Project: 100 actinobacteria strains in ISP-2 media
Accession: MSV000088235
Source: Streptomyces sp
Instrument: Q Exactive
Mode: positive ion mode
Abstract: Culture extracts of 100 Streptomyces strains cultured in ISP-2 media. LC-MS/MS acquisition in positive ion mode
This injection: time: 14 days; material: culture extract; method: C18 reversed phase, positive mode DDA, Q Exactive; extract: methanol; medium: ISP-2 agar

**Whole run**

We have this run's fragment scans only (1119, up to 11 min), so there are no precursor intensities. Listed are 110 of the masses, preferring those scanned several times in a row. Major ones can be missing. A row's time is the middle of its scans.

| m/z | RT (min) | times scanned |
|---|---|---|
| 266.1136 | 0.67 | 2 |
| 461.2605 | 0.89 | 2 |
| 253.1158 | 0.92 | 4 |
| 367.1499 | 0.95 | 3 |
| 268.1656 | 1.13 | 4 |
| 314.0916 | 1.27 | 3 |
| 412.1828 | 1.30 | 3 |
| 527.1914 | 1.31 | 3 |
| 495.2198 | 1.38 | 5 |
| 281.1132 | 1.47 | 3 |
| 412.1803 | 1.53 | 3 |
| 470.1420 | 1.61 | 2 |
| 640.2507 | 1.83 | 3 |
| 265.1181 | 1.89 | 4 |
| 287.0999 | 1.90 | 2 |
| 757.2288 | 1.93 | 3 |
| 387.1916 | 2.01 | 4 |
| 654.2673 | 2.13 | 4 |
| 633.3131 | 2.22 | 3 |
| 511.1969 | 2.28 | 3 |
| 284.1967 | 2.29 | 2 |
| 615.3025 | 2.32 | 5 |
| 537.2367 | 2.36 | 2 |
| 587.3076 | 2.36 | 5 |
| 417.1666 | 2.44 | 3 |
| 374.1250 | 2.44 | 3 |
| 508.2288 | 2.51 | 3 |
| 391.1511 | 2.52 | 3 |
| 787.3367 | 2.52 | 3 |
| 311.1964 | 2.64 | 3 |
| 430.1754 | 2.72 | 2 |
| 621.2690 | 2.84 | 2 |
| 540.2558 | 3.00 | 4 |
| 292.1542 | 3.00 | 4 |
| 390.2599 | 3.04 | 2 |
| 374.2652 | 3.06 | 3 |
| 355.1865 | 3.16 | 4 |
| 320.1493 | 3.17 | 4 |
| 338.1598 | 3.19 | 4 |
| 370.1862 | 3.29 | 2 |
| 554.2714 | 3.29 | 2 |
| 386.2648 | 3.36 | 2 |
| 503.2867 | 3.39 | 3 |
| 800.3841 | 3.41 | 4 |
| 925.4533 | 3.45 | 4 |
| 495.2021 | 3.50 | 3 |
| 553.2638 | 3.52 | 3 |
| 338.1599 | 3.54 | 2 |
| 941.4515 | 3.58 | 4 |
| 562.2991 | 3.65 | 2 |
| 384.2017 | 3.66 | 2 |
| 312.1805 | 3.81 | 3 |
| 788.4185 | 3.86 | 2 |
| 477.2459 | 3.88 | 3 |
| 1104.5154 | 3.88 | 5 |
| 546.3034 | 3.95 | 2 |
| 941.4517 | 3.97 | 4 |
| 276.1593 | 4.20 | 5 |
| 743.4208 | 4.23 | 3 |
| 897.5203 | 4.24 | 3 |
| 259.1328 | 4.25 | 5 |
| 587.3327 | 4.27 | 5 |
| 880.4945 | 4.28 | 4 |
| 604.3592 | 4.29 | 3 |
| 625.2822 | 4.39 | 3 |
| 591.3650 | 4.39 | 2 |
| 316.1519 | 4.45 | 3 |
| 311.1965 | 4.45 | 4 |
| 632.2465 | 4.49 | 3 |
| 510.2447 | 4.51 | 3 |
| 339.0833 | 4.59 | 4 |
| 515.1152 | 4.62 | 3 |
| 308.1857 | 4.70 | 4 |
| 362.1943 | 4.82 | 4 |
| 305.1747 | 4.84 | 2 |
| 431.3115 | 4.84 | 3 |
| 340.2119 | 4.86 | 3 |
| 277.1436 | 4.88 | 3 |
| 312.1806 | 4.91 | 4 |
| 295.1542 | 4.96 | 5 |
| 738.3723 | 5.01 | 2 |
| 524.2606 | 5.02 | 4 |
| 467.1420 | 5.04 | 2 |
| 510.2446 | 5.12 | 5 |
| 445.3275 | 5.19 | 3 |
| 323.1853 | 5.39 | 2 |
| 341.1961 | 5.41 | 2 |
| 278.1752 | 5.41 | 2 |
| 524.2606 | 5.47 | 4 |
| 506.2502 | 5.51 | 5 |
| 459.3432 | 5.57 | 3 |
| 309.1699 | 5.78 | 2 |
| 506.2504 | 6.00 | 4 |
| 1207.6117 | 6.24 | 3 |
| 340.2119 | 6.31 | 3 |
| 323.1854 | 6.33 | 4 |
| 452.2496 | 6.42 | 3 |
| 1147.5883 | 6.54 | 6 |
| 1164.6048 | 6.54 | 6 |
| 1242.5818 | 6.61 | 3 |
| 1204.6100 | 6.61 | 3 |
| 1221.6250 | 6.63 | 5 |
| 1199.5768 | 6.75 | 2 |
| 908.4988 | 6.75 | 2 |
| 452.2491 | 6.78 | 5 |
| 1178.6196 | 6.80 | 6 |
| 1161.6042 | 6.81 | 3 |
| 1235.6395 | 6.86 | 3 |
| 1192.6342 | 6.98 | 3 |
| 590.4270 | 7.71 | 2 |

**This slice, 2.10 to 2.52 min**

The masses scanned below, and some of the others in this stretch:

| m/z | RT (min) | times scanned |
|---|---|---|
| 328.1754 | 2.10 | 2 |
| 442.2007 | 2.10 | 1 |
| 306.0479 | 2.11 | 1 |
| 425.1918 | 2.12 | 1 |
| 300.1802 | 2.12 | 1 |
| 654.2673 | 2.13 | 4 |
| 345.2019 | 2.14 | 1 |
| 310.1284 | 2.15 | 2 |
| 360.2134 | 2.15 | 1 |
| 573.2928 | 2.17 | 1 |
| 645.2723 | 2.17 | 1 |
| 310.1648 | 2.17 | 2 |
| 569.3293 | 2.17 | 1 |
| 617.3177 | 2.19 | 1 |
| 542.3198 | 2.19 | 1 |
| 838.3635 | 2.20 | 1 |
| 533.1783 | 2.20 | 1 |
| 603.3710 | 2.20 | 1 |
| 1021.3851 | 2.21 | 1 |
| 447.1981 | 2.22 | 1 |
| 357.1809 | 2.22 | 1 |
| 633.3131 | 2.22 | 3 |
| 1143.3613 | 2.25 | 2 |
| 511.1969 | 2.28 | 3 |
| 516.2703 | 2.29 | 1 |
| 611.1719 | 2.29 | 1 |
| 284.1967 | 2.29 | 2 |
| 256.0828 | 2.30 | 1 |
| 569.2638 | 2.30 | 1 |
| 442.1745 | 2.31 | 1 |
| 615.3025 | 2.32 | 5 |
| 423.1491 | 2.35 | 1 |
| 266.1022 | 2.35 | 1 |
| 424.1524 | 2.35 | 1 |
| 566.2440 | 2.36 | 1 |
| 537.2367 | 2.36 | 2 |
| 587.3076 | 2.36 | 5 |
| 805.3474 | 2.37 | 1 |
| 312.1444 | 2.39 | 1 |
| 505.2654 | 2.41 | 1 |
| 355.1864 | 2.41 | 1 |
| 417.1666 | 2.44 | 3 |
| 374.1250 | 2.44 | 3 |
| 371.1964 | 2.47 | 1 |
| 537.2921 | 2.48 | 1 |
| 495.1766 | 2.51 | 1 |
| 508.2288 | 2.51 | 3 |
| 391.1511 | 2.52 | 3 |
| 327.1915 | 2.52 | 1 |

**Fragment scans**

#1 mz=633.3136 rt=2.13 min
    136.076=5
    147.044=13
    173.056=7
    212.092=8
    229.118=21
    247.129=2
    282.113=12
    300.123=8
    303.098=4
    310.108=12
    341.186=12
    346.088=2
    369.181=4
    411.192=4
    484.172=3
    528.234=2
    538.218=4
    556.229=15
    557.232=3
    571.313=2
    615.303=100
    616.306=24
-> Best ion formula, uncertain: C31H45N4O10+.
Assigned peaks: 136.076 = C8H10NO+; 147.044 = C9H7O2+; 173.056 = C6H9N2O4+; 212.092 = C10H14NO4+; 229.118 = C10H17N2O4+; 282.113 = C17H16NO3+; 300.123 = C17H18NO4+; 303.098 = C15H15N2O5+; 310.108 = C18H16NO4+; 341.186 = C20H25N2O3+; 369.181 = C21H25N2O4+; 556.229 = C28H34N3O9+; 615.303 = C31H43N4O9+ (H2O lost)

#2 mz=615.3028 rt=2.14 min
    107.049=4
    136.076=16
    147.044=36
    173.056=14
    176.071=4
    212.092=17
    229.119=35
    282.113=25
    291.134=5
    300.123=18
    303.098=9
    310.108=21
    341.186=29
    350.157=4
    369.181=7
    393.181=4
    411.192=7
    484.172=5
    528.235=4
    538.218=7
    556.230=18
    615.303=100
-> Best ion formula, uncertain: C31H43N4O9+.
Assigned peaks: 107.049 = C7H7O+; 136.076 = C8H10NO+; 147.044 = C9H7O2+; 173.056 = C6H9N2O4+; 176.071 = C10H10NO2+; 212.092 = C10H14NO4+; 229.119 = C10H17N2O4+; 282.113 = C17H16NO3+; 291.134 = C15H19N2O4+; 300.123 = C17H18NO4+; 303.098 = C15H15N2O5+; 310.108 = C18H16NO4+; 341.186 = C20H25N2O3+; 350.157 = C13H24N3O8+; 369.181 = C21H25N2O4+; 393.181 = C23H25N2O4+; 411.192 = C23H27N2O5+; 484.172 = C24H26N3O8+ (C7H17NO lost); 528.235 = C27H34N3O8+ (C4H9NO lost); 538.218 = C28H32N3O8+; 556.230 = C28H34N3O9+ (C3H9N lost); 615.303 = precursor

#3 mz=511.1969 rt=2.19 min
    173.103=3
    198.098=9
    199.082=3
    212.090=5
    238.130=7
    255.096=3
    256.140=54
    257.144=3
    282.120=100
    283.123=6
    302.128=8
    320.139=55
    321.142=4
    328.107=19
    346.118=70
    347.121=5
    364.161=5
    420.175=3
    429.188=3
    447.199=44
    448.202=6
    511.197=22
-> Unknown.

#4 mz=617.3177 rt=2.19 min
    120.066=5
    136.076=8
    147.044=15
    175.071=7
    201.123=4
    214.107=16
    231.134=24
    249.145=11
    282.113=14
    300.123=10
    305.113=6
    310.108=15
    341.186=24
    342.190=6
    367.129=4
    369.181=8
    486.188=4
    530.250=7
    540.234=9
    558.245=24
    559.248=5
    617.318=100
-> Losses from the precursor: C3H9N to 558.245. Low-mass fragments fit 136.076 C8H10NO+, 120.066 C4H10NO3+. Possible markers: 136.076 (tyrosine immonium).

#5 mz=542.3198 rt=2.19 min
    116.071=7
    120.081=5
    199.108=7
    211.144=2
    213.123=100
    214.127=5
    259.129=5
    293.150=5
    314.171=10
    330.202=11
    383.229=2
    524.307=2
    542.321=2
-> Low-mass fragments fit 116.071 C5H10NO2+.

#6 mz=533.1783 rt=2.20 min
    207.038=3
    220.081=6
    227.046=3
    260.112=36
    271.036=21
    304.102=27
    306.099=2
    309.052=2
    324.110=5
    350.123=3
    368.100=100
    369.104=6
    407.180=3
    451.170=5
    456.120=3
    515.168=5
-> Formula candidates: C22H33N2O11S+ 0.26; C25H29N2O11+ 0.10.

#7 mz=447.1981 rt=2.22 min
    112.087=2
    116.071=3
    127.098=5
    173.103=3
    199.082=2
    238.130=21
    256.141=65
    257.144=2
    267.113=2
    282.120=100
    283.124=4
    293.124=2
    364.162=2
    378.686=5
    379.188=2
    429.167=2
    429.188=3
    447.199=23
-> No confident match or formula.

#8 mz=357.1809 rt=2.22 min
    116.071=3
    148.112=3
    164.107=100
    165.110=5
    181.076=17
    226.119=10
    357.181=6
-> Likely formula C20H24N2O4 ([M+H]+, ion C20H25N2O4+). Class: Carboxylic acids and derivatives.
Assigned peaks: 164.107 = C10H14NO+ (C10H11NO3 lost); 181.076 = C12H9N2+ (C8H16O4 lost); 357.181 = precursor
Ranked candidates for C20H24N2O4 [M+H]+: 20% CN(C)C(Cc1ccc(O)cc1)C(=O)NC(Cc1ccccc1)C(=O)O (in silico); 80% none of these

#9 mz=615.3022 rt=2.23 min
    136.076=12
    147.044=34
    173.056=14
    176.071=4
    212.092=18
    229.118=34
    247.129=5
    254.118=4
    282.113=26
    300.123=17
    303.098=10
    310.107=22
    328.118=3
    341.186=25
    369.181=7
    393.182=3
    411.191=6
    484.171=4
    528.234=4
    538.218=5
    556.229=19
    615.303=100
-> Best ion formula, uncertain: C31H43N4O9+.
Assigned peaks: 136.076 = C8H10NO+; 147.044 = C9H7O2+; 173.056 = C6H9N2O4+; 176.071 = C10H10NO2+; 212.092 = C10H14NO4+; 229.118 = C10H17N2O4+; 247.129 = C10H19N2O5+; 254.118 = C16H16NO2+; 282.113 = C17H16NO3+; 300.123 = C17H18NO4+; 303.098 = C15H15N2O5+; 310.107 = C18H16NO4+; 328.118 = C18H18NO5+; 341.186 = C20H25N2O3+; 369.181 = C21H25N2O4+; 393.182 = C23H25N2O4+; 411.191 = C23H27N2O5+; 484.171 = C24H26N3O8+ (C7H17NO lost); 528.234 = C27H34N3O8+ (C4H9NO lost); 538.218 = C28H32N3O8+; 556.229 = C28H34N3O9+ (C3H9N lost); 615.303 = precursor

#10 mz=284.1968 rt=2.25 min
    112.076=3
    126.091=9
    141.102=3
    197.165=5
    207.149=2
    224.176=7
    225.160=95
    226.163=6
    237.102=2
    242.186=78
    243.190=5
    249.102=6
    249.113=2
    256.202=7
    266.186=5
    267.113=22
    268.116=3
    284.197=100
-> Likely formula C14H25N3O3 ([M+H]+, ion C14H26N3O3+).
Assigned peaks: 126.091 = C7H12NO+ (C7H14N2O2 lost); 197.165 = C11H21N2O+ (C3H5NO2 lost); 224.176 = C12H22N3O+ (C2H4O2 lost); 225.160 = C12H21N2O2+ (C2H5NO lost); 242.186 = C12H24N3O2+ (C2H2O lost); 256.202 = C13H26N3O2+ (CO lost); 266.186 = C14H24N3O2+ (H2O lost); 284.197 = precursor
Ranked candidates for C14H25N3O3 [M+H]+: 13% CC(=O)NCCCCC1NC(=O)C(CC(C)C)NC1=O (in silico); 87% none of these

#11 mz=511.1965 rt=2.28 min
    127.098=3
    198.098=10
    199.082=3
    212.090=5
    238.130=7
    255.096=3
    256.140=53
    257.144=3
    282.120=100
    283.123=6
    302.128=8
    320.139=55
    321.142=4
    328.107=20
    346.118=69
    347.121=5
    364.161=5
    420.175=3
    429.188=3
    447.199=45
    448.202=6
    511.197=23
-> Not annotated.

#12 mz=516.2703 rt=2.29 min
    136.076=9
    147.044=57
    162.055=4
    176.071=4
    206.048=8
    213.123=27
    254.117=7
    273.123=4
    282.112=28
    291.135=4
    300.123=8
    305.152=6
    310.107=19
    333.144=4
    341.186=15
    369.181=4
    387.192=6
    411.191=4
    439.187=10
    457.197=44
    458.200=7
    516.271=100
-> Likely formula C27H37N3O7 ([M+H]+, ion C27H38N3O7+).
Assigned peaks: 136.076 = C8H10NO+; 147.044 = C9H7O2+; 162.055 = C9H8NO2+; 176.071 = C10H10NO2+; 213.123 = C10H17N2O3+; 254.117 = C16H16NO2+; 273.123 = C15H17N2O3+; 282.112 = C17H16NO3+; 291.135 = C15H19N2O4+; 300.123 = C17H18NO4+; 310.107 = C18H16NO4+; 333.144 = C17H21N2O5+ (C10H17NO2 lost); 341.186 = C20H25N2O3+ (C7H13NO4 lost); 369.181 = C21H25N2O4+ (C6H13NO3 lost); 387.192 = C21H27N2O5+ (C6H11NO2 lost); 411.191 = C23H27N2O5+ (C4H11NO2 lost); 439.187 = C24H27N2O6+; 457.197 = C24H29N2O7+ (C3H9N lost); 516.271 = precursor

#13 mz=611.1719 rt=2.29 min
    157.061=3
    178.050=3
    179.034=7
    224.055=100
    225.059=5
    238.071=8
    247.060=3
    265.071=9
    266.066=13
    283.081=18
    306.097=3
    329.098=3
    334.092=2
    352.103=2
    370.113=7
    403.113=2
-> Formula candidates: C26H31N2O15+ 0.30.

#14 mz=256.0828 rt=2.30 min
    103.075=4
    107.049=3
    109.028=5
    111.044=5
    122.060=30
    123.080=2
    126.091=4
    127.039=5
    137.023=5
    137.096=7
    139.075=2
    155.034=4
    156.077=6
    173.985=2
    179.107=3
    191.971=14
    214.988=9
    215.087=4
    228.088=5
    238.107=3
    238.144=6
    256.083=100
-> Losses from the precursor: CO to 228.088. Low-mass fragments fit 126.091 C7H12NO+, 109.028 C6H5O2+, 103.075 C5H11O2+.

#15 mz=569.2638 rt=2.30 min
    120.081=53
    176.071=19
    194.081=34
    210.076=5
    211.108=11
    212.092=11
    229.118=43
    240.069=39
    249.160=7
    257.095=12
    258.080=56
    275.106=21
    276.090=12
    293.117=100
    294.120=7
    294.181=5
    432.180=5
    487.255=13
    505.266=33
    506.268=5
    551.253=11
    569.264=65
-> Losses from the precursor: H2O to 551.253. Low-mass fragments fit 120.081 C8H10N+. Possible markers: 120.081 (phenylalanine immonium). Formula candidates: C26H41N4O8S+ 0.19.

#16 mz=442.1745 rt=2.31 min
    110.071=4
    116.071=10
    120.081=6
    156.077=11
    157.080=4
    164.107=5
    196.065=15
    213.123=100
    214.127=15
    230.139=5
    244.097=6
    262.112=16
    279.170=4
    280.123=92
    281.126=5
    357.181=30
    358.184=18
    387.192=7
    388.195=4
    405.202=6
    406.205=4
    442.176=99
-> Losses from the precursor: C6H10O5 to 280.123, C6H12O6 to 262.112. Low-mass fragments fit 120.081 C8H10N+, 116.071 C5H10NO2+.

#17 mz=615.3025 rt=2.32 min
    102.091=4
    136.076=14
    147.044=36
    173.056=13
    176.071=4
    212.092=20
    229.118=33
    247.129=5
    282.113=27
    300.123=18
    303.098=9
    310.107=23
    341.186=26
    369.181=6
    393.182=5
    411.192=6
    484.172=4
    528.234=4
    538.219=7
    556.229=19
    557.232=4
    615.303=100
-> Best ion formula, uncertain: C31H43N4O9+.
Assigned peaks: 102.091 = C5H12NO+; 136.076 = C8H10NO+; 147.044 = C9H7O2+; 173.056 = C6H9N2O4+; 176.071 = C10H10NO2+; 212.092 = C10H14NO4+; 229.118 = C10H17N2O4+; 247.129 = C10H19N2O5+; 282.113 = C17H16NO3+; 300.123 = C17H18NO4+; 303.098 = C15H15N2O5+; 310.107 = C18H16NO4+; 341.186 = C20H25N2O3+; 369.181 = C21H25N2O4+; 393.182 = C23H25N2O4+; 411.192 = C23H27N2O5+; 484.172 = C24H26N3O8+ (C7H17NO lost); 528.234 = C27H34N3O8+ (C4H9NO lost); 538.219 = C28H32N3O8+; 556.229 = C28H34N3O9+ (C3H9N lost); 615.303 = precursor

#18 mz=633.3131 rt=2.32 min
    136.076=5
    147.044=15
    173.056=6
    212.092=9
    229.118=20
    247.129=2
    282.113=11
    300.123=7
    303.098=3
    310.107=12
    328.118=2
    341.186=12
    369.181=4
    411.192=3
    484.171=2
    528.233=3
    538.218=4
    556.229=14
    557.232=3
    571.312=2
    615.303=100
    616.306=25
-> Best ion formula, uncertain: C31H45N4O10+.
Assigned peaks: 136.076 = C8H10NO+; 147.044 = C9H7O2+; 173.056 = C6H9N2O4+; 212.092 = C10H14NO4+; 229.118 = C10H17N2O4+; 282.113 = C17H16NO3+; 300.123 = C17H18NO4+; 310.107 = C18H16NO4+; 341.186 = C20H25N2O3+; 369.181 = C21H25N2O4+; 538.218 = C28H32N3O8+; 556.229 = C28H34N3O9+; 615.303 = C31H43N4O9+ (H2O lost)

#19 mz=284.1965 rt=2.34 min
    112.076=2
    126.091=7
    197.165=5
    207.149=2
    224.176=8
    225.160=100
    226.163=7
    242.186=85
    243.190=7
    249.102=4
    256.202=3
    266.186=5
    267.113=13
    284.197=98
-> Likely formula C14H25N3O3 ([M+H]+, ion C14H26N3O3+).
Assigned peaks: 126.091 = C7H12NO+ (C7H14N2O2 lost); 197.165 = C11H21N2O+ (C3H5NO2 lost); 224.176 = C12H22N3O+ (C2H4O2 lost); 225.160 = C12H21N2O2+ (C2H5NO lost); 242.186 = C12H24N3O2+ (C2H2O lost); 266.186 = C14H24N3O2+ (H2O lost); 284.197 = precursor
Ranked candidates for C14H25N3O3 [M+H]+: 13% CC(=O)NCCCCC1NC(=O)C(CC(C)C)NC1=O (in silico); 87% none of these

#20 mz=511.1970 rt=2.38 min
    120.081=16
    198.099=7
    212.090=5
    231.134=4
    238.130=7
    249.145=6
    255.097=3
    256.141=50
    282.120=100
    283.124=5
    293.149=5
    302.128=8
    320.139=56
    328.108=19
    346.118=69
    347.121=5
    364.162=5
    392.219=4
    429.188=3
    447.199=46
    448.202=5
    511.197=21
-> Low-mass fragments fit 120.081 C8H10N+. Possible markers: 120.081 (phenylalanine immonium).

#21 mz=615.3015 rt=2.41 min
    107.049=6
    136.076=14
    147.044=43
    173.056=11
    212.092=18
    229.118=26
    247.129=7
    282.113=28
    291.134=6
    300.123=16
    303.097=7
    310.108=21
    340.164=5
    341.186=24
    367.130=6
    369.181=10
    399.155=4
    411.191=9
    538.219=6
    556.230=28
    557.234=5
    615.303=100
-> Best ion formula, uncertain: C31H43N4O9+.
Assigned peaks: 107.049 = C7H7O+; 136.076 = C8H10NO+; 147.044 = C9H7O2+; 173.056 = C6H9N2O4+; 212.092 = C10H14NO4+; 229.118 = C10H17N2O4+; 247.129 = C10H19N2O5+; 282.113 = C17H16NO3+; 291.134 = C15H19N2O4+; 300.123 = C17H18NO4+; 303.097 = C15H15N2O5+; 310.108 = C18H16NO4+; 340.164 = C19H22N3O3+; 341.186 = C20H25N2O3+; 367.130 = C20H19N2O5+; 369.181 = C21H25N2O4+; 399.155 = C21H23N2O6+; 411.191 = C23H27N2O5+; 538.219 = C28H32N3O8+; 556.230 = C28H34N3O9+ (C3H9N lost); 615.303 = precursor

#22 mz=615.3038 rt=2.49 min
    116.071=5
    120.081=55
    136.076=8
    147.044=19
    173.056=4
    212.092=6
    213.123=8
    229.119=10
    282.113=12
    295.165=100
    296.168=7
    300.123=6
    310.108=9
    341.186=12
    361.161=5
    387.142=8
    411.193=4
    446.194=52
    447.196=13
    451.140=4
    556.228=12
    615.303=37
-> Best ion formula, uncertain: C31H43N4O9+. This scan alone may not settle the call.
Assigned peaks: 116.071 = C5H10NO2+; 120.081 = C8H10N+; 136.076 = C8H10NO+; 147.044 = C9H7O2+; 173.056 = C6H9N2O4+; 212.092 = C10H14NO4+; 213.123 = C10H17N2O3+; 229.119 = C10H17N2O4+; 282.113 = C17H16NO3+; 295.165 = C15H23N2O4+; 300.123 = C17H18NO4+; 310.108 = C18H16NO4+; 341.186 = C20H25N2O3+; 361.161 = C15H25N2O8+; 556.228 = C28H34N3O9+ (C3H9N lost); 615.303 = precursor

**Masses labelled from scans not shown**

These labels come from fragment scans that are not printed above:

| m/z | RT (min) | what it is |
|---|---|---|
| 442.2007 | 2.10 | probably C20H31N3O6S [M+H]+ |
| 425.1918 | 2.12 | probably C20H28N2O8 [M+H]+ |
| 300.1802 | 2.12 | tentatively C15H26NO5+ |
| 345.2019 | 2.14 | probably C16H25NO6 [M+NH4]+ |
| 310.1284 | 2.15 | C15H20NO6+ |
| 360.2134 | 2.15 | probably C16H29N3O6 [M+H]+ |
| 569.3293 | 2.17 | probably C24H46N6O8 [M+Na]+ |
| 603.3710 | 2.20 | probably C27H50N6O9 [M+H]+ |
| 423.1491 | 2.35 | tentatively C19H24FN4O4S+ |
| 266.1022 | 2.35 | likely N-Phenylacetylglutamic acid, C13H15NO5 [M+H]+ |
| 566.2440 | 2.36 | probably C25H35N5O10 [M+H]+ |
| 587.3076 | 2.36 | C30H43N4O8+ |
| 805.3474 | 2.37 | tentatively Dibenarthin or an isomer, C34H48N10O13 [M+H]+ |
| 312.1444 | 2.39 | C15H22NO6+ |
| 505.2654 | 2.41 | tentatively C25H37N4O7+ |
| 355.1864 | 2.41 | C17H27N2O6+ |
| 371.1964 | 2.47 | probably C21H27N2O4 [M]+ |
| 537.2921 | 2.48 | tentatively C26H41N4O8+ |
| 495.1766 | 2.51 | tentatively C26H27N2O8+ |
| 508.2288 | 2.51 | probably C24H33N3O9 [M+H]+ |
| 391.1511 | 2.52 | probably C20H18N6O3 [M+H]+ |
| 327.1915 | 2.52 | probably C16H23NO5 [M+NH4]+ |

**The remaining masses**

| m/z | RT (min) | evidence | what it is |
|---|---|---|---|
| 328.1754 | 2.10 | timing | probably [M+H]+ of the molecule that gives 345.2019 (C16H25NO6) |
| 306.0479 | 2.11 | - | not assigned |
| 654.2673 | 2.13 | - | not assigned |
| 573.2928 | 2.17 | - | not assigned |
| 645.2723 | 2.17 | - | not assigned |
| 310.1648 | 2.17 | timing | probably [M+H-H2O]+ of the molecule that gives 345.2019 (C16H25NO6) |
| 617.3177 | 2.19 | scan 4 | not assigned |
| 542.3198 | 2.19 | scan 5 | not assigned |
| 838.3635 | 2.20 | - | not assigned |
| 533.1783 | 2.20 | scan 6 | not assigned |
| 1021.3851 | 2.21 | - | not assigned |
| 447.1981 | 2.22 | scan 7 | not assigned |
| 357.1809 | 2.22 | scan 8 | probably C20H24N2O4 [M+H]+ |
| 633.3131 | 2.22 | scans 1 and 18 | tentatively C31H45N4O10+ |
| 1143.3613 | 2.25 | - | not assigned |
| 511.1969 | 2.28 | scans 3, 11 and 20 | not assigned |
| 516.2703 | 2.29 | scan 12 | probably C27H37N3O7 [M+H]+ |
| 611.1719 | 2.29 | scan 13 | not assigned |
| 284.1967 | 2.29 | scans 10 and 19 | probably C14H25N3O3 [M+H]+ |
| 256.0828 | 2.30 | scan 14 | not assigned |
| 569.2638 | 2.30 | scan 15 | not assigned |
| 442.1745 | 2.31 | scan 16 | not assigned |
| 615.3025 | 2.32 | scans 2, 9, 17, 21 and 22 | tentatively C31H43N4O9+ |
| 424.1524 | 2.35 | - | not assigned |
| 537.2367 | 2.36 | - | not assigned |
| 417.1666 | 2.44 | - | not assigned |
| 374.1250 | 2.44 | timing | probably [M+H-NH3]+ of the molecule that gives 391.1511 (C20H18N6O3) |

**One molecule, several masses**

- At 2.14 min, 3 masses probably come from one molecule, C16H25NO6: 345.2019 [M+NH4]+, 328.1754 [M+H]+ and 310.1648 [M+H-H2O]+.
- At 2.52 min, 2 masses probably come from one molecule, C20H18N6O3: 391.1511 [M+H]+ and 374.1250 [M+H-NH3]+.